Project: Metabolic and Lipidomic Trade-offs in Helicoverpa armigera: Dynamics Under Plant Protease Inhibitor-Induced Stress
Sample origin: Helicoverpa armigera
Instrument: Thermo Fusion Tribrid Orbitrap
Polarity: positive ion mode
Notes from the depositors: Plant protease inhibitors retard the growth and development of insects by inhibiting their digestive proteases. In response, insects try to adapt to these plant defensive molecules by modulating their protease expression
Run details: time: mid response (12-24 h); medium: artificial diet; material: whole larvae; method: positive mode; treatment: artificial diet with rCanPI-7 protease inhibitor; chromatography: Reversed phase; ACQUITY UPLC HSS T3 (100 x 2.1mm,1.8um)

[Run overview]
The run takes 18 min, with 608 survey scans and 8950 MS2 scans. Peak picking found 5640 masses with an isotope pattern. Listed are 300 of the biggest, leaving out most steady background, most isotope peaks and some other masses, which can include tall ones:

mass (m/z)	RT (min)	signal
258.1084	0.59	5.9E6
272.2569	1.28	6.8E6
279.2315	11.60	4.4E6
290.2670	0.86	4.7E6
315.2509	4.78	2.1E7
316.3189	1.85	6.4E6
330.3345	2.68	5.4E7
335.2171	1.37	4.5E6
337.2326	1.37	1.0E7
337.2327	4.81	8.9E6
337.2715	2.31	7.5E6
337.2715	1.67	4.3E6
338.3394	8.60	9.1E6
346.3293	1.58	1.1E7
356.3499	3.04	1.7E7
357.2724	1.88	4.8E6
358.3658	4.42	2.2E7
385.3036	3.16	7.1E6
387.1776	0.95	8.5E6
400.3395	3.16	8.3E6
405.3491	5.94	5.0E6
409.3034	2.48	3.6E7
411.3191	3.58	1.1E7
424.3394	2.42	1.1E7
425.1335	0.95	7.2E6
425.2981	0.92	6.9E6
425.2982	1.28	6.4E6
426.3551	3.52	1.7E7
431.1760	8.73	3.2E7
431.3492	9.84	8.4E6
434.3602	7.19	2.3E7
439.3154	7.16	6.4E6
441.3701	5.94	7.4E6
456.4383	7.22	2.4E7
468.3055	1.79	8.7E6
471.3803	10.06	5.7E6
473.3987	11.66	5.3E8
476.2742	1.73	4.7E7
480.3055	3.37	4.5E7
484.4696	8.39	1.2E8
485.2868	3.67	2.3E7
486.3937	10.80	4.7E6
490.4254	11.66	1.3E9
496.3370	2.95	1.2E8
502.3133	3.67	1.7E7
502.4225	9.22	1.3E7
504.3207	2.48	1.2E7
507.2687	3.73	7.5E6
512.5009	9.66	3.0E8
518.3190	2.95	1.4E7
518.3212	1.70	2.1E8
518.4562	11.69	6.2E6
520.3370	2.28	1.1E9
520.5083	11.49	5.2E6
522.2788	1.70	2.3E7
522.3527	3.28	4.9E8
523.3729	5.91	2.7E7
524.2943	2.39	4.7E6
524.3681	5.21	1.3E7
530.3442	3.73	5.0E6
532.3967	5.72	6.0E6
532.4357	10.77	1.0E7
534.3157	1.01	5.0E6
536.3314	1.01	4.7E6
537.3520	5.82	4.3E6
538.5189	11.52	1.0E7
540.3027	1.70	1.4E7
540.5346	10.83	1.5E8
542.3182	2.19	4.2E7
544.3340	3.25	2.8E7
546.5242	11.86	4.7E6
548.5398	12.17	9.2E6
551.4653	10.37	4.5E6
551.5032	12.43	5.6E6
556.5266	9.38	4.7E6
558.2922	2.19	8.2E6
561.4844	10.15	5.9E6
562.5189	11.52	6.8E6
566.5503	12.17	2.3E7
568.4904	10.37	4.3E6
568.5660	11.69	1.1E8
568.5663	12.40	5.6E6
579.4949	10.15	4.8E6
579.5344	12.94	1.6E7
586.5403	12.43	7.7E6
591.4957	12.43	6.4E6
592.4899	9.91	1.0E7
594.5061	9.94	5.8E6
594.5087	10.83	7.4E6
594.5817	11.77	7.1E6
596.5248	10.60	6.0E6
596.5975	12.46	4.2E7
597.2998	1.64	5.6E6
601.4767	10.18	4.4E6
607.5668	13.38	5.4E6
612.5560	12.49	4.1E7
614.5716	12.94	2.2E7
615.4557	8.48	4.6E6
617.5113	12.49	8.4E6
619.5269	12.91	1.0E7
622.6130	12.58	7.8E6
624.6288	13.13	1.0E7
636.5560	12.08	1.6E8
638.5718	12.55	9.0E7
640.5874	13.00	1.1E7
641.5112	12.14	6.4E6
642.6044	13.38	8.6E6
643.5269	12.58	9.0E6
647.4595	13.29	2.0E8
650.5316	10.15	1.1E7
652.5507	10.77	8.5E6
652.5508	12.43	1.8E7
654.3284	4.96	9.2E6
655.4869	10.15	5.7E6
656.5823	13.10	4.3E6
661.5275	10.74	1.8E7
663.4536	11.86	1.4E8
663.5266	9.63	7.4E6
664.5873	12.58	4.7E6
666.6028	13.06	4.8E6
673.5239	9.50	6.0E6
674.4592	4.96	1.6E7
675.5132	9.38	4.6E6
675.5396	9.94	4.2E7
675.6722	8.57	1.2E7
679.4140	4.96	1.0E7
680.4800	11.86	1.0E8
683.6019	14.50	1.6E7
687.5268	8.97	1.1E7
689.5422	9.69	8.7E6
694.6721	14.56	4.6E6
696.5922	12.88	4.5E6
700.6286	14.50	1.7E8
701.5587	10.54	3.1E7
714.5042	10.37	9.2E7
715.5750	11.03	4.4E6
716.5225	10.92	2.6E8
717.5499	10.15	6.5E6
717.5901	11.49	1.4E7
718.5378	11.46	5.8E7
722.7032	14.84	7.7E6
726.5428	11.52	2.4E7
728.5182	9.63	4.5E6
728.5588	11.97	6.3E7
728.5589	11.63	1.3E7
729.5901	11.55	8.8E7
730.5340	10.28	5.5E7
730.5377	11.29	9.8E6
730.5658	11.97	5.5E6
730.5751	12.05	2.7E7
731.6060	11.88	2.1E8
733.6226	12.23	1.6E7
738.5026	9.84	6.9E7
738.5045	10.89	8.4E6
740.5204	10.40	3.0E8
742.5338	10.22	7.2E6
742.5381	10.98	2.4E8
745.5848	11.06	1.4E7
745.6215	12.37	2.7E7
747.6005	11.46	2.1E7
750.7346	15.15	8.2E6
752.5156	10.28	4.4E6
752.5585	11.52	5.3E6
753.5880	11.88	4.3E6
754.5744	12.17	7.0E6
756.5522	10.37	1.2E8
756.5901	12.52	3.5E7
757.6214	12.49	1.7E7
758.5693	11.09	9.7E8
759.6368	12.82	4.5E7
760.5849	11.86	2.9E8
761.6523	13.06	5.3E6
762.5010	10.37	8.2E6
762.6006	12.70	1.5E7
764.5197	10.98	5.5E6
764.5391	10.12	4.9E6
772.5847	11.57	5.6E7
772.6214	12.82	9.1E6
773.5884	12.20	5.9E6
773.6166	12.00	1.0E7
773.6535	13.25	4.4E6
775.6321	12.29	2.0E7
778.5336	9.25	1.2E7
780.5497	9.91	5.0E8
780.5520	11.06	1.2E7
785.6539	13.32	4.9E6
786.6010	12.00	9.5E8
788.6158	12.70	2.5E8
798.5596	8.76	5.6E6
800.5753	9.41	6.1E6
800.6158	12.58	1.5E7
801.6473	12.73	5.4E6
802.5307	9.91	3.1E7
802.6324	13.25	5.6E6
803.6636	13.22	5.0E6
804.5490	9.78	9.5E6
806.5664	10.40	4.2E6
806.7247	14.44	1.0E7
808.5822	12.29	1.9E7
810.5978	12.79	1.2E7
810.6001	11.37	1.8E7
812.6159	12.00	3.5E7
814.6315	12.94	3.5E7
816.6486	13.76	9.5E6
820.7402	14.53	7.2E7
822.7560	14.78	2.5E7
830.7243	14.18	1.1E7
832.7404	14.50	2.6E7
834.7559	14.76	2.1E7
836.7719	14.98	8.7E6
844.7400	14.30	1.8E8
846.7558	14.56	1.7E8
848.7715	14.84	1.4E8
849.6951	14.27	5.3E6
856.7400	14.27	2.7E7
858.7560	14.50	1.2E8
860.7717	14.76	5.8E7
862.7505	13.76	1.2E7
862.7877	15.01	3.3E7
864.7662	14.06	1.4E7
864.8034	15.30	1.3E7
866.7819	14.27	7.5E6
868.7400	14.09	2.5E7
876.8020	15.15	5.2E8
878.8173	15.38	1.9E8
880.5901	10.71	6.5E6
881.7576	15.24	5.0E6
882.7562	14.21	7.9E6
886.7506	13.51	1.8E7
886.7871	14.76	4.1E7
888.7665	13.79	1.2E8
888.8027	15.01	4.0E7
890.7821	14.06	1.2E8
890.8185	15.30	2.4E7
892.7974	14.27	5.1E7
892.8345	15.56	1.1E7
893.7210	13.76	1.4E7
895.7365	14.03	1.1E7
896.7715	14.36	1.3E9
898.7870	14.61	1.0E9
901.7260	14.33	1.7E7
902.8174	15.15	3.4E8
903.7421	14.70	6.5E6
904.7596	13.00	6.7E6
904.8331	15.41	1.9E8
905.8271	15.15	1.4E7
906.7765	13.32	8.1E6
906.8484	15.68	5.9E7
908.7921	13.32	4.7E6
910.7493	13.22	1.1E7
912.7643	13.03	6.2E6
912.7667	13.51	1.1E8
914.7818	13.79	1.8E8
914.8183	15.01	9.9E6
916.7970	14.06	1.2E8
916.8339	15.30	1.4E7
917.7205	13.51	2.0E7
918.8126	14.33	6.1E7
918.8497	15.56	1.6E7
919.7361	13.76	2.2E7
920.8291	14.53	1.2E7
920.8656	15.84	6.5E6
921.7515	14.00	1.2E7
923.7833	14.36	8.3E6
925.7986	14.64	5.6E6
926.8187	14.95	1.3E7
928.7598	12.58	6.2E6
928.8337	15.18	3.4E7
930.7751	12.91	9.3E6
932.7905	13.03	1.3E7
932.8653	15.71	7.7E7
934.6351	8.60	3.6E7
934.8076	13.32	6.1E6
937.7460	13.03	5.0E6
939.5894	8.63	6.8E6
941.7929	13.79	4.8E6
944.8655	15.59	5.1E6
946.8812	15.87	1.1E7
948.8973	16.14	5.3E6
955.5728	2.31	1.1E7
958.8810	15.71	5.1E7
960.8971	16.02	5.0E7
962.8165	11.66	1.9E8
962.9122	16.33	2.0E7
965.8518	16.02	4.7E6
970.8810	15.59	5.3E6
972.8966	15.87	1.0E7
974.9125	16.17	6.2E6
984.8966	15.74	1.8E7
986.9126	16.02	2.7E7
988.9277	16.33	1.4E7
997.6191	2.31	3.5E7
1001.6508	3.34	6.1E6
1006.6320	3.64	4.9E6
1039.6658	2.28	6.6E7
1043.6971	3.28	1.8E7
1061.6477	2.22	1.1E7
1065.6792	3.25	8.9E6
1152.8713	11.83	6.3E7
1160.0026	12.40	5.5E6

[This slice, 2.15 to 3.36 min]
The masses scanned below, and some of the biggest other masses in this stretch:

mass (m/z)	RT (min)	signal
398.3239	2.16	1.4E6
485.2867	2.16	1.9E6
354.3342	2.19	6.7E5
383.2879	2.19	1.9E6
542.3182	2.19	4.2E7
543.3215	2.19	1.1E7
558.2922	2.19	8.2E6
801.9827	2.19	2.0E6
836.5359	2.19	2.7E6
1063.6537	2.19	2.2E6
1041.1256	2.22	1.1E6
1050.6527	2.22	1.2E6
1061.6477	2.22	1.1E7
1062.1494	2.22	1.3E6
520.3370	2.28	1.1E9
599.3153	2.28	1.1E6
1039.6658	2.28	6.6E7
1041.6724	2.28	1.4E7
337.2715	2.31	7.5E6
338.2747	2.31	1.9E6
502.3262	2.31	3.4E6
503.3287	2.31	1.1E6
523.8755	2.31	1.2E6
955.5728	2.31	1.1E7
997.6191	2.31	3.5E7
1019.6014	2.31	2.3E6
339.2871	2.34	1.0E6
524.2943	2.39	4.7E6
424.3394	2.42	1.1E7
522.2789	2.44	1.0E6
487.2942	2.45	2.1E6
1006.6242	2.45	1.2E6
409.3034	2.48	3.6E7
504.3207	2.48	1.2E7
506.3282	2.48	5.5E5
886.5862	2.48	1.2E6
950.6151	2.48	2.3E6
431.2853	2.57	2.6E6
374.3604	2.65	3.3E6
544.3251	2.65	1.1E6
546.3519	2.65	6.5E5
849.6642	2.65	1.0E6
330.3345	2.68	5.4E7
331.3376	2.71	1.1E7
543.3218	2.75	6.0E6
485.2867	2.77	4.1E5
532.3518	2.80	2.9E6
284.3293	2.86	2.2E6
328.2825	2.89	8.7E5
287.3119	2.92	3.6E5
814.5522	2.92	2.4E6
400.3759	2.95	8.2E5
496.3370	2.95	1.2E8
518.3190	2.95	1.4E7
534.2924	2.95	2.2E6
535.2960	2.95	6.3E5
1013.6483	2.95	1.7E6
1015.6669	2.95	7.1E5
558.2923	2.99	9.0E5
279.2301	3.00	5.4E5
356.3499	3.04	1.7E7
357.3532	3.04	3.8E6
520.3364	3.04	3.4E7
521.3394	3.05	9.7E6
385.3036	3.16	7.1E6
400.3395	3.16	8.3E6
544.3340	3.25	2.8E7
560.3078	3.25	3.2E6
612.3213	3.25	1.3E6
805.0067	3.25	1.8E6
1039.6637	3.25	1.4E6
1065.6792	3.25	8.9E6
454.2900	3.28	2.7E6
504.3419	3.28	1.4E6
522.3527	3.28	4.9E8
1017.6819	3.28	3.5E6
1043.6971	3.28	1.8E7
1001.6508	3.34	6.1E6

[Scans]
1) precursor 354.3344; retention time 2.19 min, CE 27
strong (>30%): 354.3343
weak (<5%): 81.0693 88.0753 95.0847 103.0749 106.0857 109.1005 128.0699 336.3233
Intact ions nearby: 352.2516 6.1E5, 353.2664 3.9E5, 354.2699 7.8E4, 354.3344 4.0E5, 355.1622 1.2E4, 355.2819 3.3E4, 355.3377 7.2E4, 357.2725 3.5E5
Best ion formula, uncertain: C22H44NO2+. Confidence 0.77.
Peaks: 81.0693 C6H9+ | 88.0753 C4H10NO+ | 95.0847 C7H11+ | 103.0749 C5H11O2+ | 106.0857 C4H12NO2+ | 109.1005 C8H13+ | 128.0699 C6H10NO2+ | 336.3233 C22H42NO+ (H2O lost) | 354.3343 C22H44NO2+ (precursor)

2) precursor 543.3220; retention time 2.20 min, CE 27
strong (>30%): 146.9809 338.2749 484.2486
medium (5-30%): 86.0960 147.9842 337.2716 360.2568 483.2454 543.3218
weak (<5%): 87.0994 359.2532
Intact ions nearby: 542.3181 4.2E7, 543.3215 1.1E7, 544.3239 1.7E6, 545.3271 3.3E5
Probably LPC 18:2, C26H50NO7P, as [M+Na]+. What was isolated is the M+1 isotope of that ion. Confidence 0.85.

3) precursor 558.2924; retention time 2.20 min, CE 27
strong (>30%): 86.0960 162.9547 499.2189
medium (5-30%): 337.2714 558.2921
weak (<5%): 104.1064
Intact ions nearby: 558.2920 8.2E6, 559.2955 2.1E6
Ion C26H50KNO7P+, likely [M+K]+ of C26H50NO7P; structure open. Confidence 0.75.
Peaks: 86.0960 C5H12N+ | 162.9547 C2H5KO4P+ | 337.2714 C21H37O3+ | 499.2189 C23H41KO7P+ (C3H9N lost) | 558.2921 C26H50KNO7P+ (precursor)

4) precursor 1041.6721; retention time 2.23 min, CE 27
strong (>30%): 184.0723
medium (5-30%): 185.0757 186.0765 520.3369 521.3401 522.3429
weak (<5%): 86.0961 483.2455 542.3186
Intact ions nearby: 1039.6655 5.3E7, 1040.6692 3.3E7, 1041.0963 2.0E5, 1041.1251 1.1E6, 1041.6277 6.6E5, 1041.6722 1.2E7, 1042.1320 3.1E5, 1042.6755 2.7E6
Best ion formula, uncertain: C52H101N2O14P2+. What was isolated is the M+2 isotope of that ion. Confidence 0.56.

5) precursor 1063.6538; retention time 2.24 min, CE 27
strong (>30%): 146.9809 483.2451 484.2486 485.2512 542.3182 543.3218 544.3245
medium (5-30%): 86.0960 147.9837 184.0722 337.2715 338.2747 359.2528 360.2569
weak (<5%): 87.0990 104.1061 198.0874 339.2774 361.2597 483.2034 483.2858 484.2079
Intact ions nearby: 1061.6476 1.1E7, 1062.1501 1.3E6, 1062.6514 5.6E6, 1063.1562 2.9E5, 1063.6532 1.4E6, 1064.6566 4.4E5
Best ion formula, uncertain: C52H100N2NaO14P2+. What was isolated is the M+2 isotope of that ion. Confidence 0.63.

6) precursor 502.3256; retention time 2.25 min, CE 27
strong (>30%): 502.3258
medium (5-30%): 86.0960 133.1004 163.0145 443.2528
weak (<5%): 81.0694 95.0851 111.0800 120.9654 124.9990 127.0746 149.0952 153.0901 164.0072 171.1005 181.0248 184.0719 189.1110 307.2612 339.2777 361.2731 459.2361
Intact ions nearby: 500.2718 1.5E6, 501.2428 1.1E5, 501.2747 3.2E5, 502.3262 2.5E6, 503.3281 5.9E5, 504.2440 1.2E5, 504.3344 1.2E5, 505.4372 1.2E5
Tentatively the lipid LPC 18:2 (C26H50NO7P, [M+H-H2O]+). Confidence 0.69.
Peaks: 81.0694 C6H9+ | 86.0960 C5H12N+ | 95.0851 C7H11+ | 111.0800 C7H11O+ | 124.9990 C2H6O4P+ | 127.0746 C7H11O2+ | 133.1004 C10H13+ | 149.0952 C10H13O+ | 153.0901 C9H13O2+ | 163.0145 C5H8O4P+ | 171.1005 C9H15O3+ | 181.0248 C5H10O5P+ | 184.0719 C5H15NO4P+ | 307.2612 C20H35O2+ | 361.2731 C23H37O3+ | 443.2528 C23H40O6P+ (C3H9N lost) | 502.3258 C26H49NO6P+ (precursor)

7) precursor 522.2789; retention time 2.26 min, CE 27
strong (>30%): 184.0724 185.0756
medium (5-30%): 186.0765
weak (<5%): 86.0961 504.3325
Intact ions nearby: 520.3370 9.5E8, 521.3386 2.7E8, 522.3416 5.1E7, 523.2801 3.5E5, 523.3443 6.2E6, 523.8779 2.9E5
Tentatively the lipid LPS 18:2 (C24H44NO9P, [M+H]+). This scan alone may not settle the call. Confidence 0.54. The spectrum may be mixed.
Peaks: 184.0724 C5H15NO4P+

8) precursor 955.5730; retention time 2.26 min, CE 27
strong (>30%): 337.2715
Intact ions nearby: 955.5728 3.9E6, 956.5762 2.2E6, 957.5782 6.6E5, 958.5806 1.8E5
Best ion formula, uncertain: C46H89N2O14P2+. Confidence 0.66.

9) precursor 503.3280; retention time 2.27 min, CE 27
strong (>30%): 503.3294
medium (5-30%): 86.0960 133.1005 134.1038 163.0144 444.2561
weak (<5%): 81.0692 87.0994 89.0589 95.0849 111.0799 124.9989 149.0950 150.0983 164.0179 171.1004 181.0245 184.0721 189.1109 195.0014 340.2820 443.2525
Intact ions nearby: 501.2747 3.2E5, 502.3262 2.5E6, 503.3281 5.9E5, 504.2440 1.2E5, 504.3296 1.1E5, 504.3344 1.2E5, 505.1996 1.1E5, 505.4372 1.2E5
Tentatively the lipid LPC 18:2 (C26H50NO7P, [M+H-H2O]+). What was isolated is the M+1 isotope of that ion. Confidence 0.65.

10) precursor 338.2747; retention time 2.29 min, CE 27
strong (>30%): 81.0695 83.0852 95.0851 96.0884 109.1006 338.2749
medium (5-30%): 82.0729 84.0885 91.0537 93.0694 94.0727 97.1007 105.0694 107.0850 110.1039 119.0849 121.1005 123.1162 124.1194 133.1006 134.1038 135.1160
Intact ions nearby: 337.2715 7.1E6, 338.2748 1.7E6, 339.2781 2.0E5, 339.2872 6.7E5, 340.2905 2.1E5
Tentatively the lipid MG 18:2 (C21H38O4, [M+H-H2O]+). What was isolated is the M+1 isotope of that ion. Confidence 0.64.

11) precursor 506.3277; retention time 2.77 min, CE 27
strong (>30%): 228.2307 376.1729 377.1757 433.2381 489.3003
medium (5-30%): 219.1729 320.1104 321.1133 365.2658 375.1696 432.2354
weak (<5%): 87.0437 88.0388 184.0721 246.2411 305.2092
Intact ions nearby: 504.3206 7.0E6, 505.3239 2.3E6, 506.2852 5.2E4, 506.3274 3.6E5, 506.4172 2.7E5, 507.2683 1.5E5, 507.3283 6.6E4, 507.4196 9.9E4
Best ion formula, uncertain: C29H47NO4P+. What was isolated is the M+2 isotope of that ion. Confidence 0.55.

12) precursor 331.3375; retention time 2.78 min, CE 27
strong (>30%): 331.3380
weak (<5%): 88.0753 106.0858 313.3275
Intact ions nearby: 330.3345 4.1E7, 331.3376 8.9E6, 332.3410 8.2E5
Ion formula C20H44NO2+; adduct and structure open. What was isolated is the M+1 isotope of that ion.

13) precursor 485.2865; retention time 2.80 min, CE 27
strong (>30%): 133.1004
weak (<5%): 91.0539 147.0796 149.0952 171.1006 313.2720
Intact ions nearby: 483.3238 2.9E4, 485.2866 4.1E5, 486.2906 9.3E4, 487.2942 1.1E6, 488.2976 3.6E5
[M+H]+ of C29H40O6, probably CCCc1ccc(C2OC(C(O)CO)C3OC(c4ccc(CCC)cc4)OC(CCC)C3O2)cc1. Confidence 0.73.
Peaks: 91.0539 C7H7+ benzyl/tropylium | 133.1004 C10H13+ | 149.0952 C10H13O+
Ranked candidates for C29H40O6 [M+H]+: 73% CCCc1ccc(C2OC(C(O)CO)C3OC(c4ccc(CCC)cc4)OC(CCC)C3O2)cc1 | 27% other

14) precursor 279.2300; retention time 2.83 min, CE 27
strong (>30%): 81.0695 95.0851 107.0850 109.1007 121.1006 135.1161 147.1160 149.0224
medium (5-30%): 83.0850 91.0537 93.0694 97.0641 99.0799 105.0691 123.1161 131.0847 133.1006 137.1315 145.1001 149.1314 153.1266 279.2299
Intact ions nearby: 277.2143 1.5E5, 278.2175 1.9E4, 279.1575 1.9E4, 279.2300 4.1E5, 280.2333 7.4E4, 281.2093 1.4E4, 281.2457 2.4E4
Ion formula C18H31O2+; adduct and structure open. Confidence 1.00. Class: Fatty Acyls. May be an in-source fragment.
Peaks: 81.0695 C6H9+ | 83.0850 C6H11+ | 91.0537 C7H7+ | 93.0694 C7H9+ | 95.0851 C7H11+ | 97.0641 C6H9O+ | 99.0799 C6H11O+ | 105.0691 C8H9+ | 107.0850 C8H11+ | 109.1007 C8H13+ | 121.1006 C9H13+ | 123.1161 C9H15+ | 131.0847 C10H11+ | 133.1006 C10H13+ | 135.1161 C10H15+ | 137.1315 C10H17+ | 145.1001 C11H13+ | 147.1160 C11H15+ | 149.1314 C11H17+ | 153.1266 C10H17O+ | 279.2299 C18H31O2+ (precursor)

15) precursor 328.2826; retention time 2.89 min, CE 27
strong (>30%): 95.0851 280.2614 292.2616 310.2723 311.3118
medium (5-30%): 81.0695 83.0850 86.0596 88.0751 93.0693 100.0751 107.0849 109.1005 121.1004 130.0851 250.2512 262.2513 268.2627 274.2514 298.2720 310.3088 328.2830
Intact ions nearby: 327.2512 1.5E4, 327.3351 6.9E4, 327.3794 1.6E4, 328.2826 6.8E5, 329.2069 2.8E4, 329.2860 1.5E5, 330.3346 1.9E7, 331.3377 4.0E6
Best ion formula, uncertain: C19H38NO3+. Confidence 0.90.
Peaks: 81.0695 C6H9+ | 83.0850 C6H11+ | 86.0596 C4H8NO+ | 88.0751 C4H10NO+ | 93.0693 C7H9+ | 95.0851 C7H11+ | 100.0751 C5H10NO+ | 107.0849 C8H11+ | 109.1005 C8H13+ | 121.1004 C9H13+ | 130.0851 C6H12NO2+ | 250.2512 C17H32N+ (C2H6O3 lost) | 262.2513 C18H32N+ | 268.2627 C17H34NO+ (C2H4O2 lost) | 274.2514 C19H32N+ (3 H2O lost) | 280.2614 C18H34NO+ (CH4O2 lost) | 292.2616 C19H34NO+ (2 H2O lost) | 298.2720 C18H36NO2+ (CH2O lost) | 310.2723 C19H36NO2+ (H2O lost) | 328.2830 C19H38NO3+ (precursor)

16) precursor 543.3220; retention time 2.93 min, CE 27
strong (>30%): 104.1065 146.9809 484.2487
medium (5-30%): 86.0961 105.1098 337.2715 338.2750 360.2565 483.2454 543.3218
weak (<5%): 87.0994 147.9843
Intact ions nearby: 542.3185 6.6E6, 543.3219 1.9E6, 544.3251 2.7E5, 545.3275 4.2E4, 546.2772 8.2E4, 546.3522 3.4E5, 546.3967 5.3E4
Probably LPC 18:2, C26H50NO7P, as [M+Na]+. What was isolated is the M+1 isotope of that ion. Confidence 0.83.

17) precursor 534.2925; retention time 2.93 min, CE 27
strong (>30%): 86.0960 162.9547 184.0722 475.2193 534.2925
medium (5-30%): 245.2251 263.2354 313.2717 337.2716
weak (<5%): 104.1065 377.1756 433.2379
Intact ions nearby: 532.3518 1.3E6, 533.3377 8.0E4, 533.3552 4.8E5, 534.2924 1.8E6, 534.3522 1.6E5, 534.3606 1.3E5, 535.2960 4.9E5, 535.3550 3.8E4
Tentatively the lipid LPC 16:0 (C24H50NO7P, [M+K]+). Confidence 0.63.
Peaks: 86.0960 C5H12N+ | 162.9547 C2H5KO4P+ | 245.2251 C18H29+ | 263.2354 C18H31O+ | 313.2717 C19H37O3+ | 337.2716 C21H37O3+ | 475.2193 C21H41KO7P+ (C3H9N lost) | 534.2925 C24H50KNO7P+ (precursor)

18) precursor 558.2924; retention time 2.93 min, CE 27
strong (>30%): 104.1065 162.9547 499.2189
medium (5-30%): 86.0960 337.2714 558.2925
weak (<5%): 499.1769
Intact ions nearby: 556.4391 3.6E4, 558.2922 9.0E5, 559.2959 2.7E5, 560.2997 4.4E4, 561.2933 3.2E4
Probably LPC 18:2, C26H50NO7P, as [M+K]+. Confidence 0.80.
Peaks: 86.0960 C5H12N+ | 104.1065 C5H14NO+ | 162.9547 C2H5KO4P+ | 337.2714 C21H37O3+ | 499.2189 C23H41KO7P+ (C3H9N lost) | 558.2925 C26H50KNO7P+ (precursor)

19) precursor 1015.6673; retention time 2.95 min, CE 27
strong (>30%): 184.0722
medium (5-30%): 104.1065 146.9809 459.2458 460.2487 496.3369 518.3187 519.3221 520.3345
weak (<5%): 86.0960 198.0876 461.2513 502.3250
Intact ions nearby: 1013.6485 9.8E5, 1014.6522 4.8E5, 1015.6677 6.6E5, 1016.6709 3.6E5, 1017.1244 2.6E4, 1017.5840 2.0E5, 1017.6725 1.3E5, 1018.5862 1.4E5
Best ion formula, uncertain: C48H100N2NaO14P2+. What was isolated is the M+2 isotope of that ion. Confidence 0.56.

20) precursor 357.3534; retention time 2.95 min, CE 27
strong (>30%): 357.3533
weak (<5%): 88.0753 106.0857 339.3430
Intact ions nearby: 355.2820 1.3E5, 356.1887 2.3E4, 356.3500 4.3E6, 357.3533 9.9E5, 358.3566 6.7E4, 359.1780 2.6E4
Best ion formula, uncertain: C22H46NO2+. What was isolated is the M+1 isotope of that ion.

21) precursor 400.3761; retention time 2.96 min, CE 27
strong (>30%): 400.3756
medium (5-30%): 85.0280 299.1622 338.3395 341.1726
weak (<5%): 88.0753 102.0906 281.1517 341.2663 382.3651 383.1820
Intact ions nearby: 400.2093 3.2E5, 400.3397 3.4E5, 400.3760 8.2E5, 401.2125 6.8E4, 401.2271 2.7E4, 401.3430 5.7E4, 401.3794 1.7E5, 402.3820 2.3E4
Tentatively CCCCCCCCC=CCCCCCCCCN(CCO)CCOCCO or a related isomer (C24H49NO3, [M+H]+). Confidence 0.65.
Peaks: 85.0280 C4H5O2+ | 88.0753 C4H10NO+ | 338.3395 C22H44NO+ (C2H6O2 lost) | 382.3651 C24H48NO2+ (H2O lost) | 400.3756 C24H50NO3+ (precursor)

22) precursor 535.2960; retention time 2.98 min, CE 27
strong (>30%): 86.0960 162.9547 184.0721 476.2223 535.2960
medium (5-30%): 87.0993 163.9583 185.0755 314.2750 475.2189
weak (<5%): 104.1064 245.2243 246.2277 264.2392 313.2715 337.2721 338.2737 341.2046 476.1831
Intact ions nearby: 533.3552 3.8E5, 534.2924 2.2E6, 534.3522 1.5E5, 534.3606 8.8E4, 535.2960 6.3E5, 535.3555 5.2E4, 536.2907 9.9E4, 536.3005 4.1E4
Tentatively the lipid LPC 16:0 (C24H50NO7P, [M+K]+). What was isolated is the M+1 isotope of that ion. Confidence 0.58.

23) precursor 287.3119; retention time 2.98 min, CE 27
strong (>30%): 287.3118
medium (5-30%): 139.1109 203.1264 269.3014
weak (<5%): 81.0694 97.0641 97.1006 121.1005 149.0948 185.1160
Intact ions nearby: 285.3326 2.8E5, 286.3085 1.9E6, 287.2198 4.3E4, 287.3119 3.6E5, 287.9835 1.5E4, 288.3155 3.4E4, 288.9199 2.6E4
Best ion formula, uncertain: C18H40NO+. What was isolated is the M+1 isotope of that ion.

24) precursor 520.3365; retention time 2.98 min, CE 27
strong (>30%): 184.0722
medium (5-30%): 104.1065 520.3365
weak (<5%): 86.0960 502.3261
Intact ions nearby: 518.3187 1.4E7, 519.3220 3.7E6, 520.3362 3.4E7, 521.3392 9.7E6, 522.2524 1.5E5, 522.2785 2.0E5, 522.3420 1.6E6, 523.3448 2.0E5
Tentatively the lipid LPC 18:2 (C26H50NO7P, [M+H]+). Confidence 0.66.
Peaks: 104.1065 C5H14NO+ | 184.0722 C5H15NO4P+ | 502.3261 C26H49NO6P+ (H2O lost) | 520.3365 C26H51NO7P+ (precursor)

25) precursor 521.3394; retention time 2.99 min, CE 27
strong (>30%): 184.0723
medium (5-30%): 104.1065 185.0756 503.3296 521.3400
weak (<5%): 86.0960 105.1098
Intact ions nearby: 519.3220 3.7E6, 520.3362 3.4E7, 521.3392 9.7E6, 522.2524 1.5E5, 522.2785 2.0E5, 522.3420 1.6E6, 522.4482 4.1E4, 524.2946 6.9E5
Tentatively the lipid LPC 18:2 (C26H50NO7P, [M+H]+). What was isolated is the M+1 isotope of that ion. Confidence 0.60.

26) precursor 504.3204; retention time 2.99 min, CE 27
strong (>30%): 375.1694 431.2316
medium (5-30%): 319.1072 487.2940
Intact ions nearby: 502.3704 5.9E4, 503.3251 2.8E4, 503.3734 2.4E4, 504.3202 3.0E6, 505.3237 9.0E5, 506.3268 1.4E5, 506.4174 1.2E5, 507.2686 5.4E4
Ion C29H47NO4P+, likely [M+NH4]+ of C29H43O4P; structure open. Confidence 0.74.
Peaks: 319.1072 C17H20O4P+ | 375.1694 C21H28O4P+ | 431.2316 C25H36O4P+ (C4H11N lost) | 487.2940 C29H44O4P+ (NH3 lost)
Ranked candidates for C29H43O4P [M+NH4]+: 56% CC(C)(C)c1cc2c(c(C(C)(C)C)c1)OP(=O)(O)Oc1c(cc(C(C)(C)C)cc1C(C)(C)C)C2 | 44% other

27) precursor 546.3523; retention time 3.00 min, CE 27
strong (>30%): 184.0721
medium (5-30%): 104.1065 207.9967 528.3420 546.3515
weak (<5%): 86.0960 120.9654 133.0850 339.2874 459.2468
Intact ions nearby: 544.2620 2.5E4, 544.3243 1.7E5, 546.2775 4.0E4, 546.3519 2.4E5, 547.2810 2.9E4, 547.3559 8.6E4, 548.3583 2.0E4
Probably LPC 20:3, C28H52NO7P, as [M+H]+. Confidence 0.71.
Peaks: 104.1065 C5H14NO+ | 184.0721 C5H15NO4P+ | 339.2874 C21H39O3+ | 528.3420 C28H51NO6P+ (H2O lost) | 546.3515 C28H53NO7P+ (precursor)

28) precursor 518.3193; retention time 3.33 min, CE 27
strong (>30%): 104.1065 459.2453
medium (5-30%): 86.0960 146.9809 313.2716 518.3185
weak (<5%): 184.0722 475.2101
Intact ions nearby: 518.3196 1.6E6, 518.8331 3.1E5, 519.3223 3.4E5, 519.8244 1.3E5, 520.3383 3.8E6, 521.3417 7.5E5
This mass peaks at the same time as that of scan 17, and together they fit one molecule, C24H50NO7P, as [M+K]+ there and [M+Na]+ here. Probably LPC 16:0, C24H50NO7P, as [M+Na]+. Confidence 0.73.
Peaks: 86.0960 C5H12N+ | 104.1065 C5H14NO+ | 146.9809 C2H5NaO4P+ | 313.2716 C19H37O3+ | 459.2453 C21H41NaO7P+ (C3H9N lost) | 518.3185 C24H50NNaO7P+ (precursor)

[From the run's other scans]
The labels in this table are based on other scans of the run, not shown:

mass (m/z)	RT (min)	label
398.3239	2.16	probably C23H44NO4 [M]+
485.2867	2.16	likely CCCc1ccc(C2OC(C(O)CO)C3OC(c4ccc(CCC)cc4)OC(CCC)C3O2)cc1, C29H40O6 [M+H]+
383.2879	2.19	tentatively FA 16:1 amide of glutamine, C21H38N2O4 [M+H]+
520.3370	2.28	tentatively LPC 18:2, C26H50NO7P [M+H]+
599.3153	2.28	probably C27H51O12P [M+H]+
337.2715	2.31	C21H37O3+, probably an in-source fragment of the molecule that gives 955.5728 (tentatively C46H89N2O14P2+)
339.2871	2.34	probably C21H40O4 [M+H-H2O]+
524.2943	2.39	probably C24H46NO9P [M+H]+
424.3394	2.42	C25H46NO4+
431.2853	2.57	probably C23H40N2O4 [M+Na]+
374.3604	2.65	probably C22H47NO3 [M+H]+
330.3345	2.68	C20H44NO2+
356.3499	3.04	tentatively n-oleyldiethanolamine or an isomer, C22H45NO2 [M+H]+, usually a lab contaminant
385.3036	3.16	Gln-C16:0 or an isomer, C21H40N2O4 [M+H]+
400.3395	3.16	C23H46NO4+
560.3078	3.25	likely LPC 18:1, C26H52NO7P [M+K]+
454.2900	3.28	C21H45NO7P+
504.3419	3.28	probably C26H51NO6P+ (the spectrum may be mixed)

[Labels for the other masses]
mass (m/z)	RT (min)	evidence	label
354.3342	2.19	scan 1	tentatively C22H44NO2+
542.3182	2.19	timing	probably [M+Na]+ of the molecule that gives 520.3370 (tentatively LPC 18:2)
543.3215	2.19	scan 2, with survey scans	probably an isotope peak of 542.3182
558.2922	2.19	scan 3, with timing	probably [M+K]+ of the molecule that gives 520.3370 (tentatively LPC 18:2)
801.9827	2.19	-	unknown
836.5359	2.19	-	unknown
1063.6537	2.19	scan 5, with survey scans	probably an isotope peak of 1061.6477
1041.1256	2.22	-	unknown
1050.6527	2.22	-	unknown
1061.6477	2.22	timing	probably [2M+Na]+ of the molecule that gives 520.3370 (tentatively LPC 18:2)
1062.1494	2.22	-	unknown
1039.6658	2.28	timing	probably [2M+H]+ of the molecule that gives 520.3370 (tentatively LPC 18:2)
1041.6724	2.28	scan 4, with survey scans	probably an isotope peak of 1039.6658
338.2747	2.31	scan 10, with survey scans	probably an isotope peak of 337.2715
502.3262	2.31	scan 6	tentatively LPC 18:2, C26H50NO7P [M+H-H2O]+
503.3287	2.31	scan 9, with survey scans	probably an isotope peak of 502.3262
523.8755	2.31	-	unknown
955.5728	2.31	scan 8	tentatively C46H89N2O14P2+
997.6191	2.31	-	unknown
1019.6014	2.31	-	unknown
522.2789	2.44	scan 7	tentatively LPS 18:2, C24H44NO9P [M+H]+ (the spectrum may be mixed)
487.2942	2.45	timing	probably [M+H]+ of the molecule that gives 504.3207 (C29H43O4P)
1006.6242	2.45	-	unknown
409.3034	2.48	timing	probably [M+H]+ of the molecule that gives 431.2853 (C23H40N2O4)
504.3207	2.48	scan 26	probably C29H43O4P [M+NH4]+
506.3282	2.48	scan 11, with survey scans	probably an isotope peak of 504.3207
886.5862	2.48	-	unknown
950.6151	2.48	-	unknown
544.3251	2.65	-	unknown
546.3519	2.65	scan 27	likely LPC 20:3, C28H52NO7P [M+H]+
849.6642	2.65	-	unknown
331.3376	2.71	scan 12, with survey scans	probably an isotope peak of 330.3345
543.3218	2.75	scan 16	perhaps an isotope peak of C26H50NNaO7P+
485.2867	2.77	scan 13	likely CCCc1ccc(C2OC(C(O)CO)C3OC(c4ccc(CCC)cc4)OC(CCC)C3O2)cc1, C29H40O6 [M+H]+
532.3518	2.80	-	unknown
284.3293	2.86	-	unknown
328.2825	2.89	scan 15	tentatively C19H38NO3+
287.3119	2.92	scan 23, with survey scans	probably an isotope peak of 286.3085
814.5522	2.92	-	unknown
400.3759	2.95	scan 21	tentatively CCCCCCCCC=CCCCCCCCCN(CCO)CCOCCO or an isomer, C24H49NO3 [M+H]+, usually a lab contaminant
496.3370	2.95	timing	probably [M+H]+ of the molecule that gives 518.3190 (likely LPC 16:0)
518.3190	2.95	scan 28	likely LPC 16:0, C24H50NO7P [M+Na]+
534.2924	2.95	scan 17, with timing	probably [M+K]+ of the molecule that gives 518.3190 (likely LPC 16:0)
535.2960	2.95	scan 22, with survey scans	probably an isotope peak of 534.2924
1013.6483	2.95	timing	probably [2M+Na]+ of the molecule that gives 518.3190 (likely LPC 16:0)
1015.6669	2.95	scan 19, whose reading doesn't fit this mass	unknown
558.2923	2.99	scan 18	likely LPC 18:2, C26H50NO7P [M+K]+
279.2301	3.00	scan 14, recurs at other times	C18H31O2+ (perhaps background, or a peak's tail)
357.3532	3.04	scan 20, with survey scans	probably an isotope peak of 356.3499
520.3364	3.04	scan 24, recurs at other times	tentatively LPC 18:2, C26H50NO7P [M+H]+ (perhaps background, or a peak's tail)
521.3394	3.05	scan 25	perhaps an isotope peak of C26H51NO7P+
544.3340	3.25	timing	probably [M+Na]+ of the molecule that gives 560.3078 (likely LPC 18:1)
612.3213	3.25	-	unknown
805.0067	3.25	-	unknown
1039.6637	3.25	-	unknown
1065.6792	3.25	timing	probably [2M+Na]+ of the molecule that gives 560.3078 (likely LPC 18:1)
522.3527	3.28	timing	probably [M+H]+ of the molecule that gives 560.3078 (likely LPC 18:1)
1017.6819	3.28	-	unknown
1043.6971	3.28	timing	probably [2M+H]+ of the molecule that gives 560.3078 (likely LPC 18:1)
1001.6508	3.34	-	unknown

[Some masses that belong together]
- At 2.28 min, 5 masses probably come from one molecule, tentatively LPC 18:2 (C26H50NO7P): 520.3370 [M+H]+, 542.3182 [M+Na]+, 558.2922 [M+K]+, 1039.6658 [2M+H]+ and 1061.6477 [2M+Na]+.
- At 2.48 min, 2 masses probably come from one molecule, C29H43O4P: 504.3207 [M+NH4]+ and 487.2942 [M+H]+.
- At 2.57 min, 2 masses probably come from one molecule, C23H40N2O4: 431.2853 [M+Na]+ and 409.3034 [M+H]+.
- At 2.95 min, 4 masses probably come from one molecule, likely LPC 16:0 (C24H50NO7P): 518.3190 [M+Na]+, 496.3370 [M+H]+, 534.2924 [M+K]+ and 1013.6483 [2M+Na]+.
- At 3.25 min, 5 masses probably come from one molecule, likely LPC 18:1 (C26H52NO7P): 560.3078 [M+K]+, 522.3527 [M+H]+, 544.3340 [M+Na]+, 1043.6971 [2M+H]+ and 1065.6792 [2M+Na]+.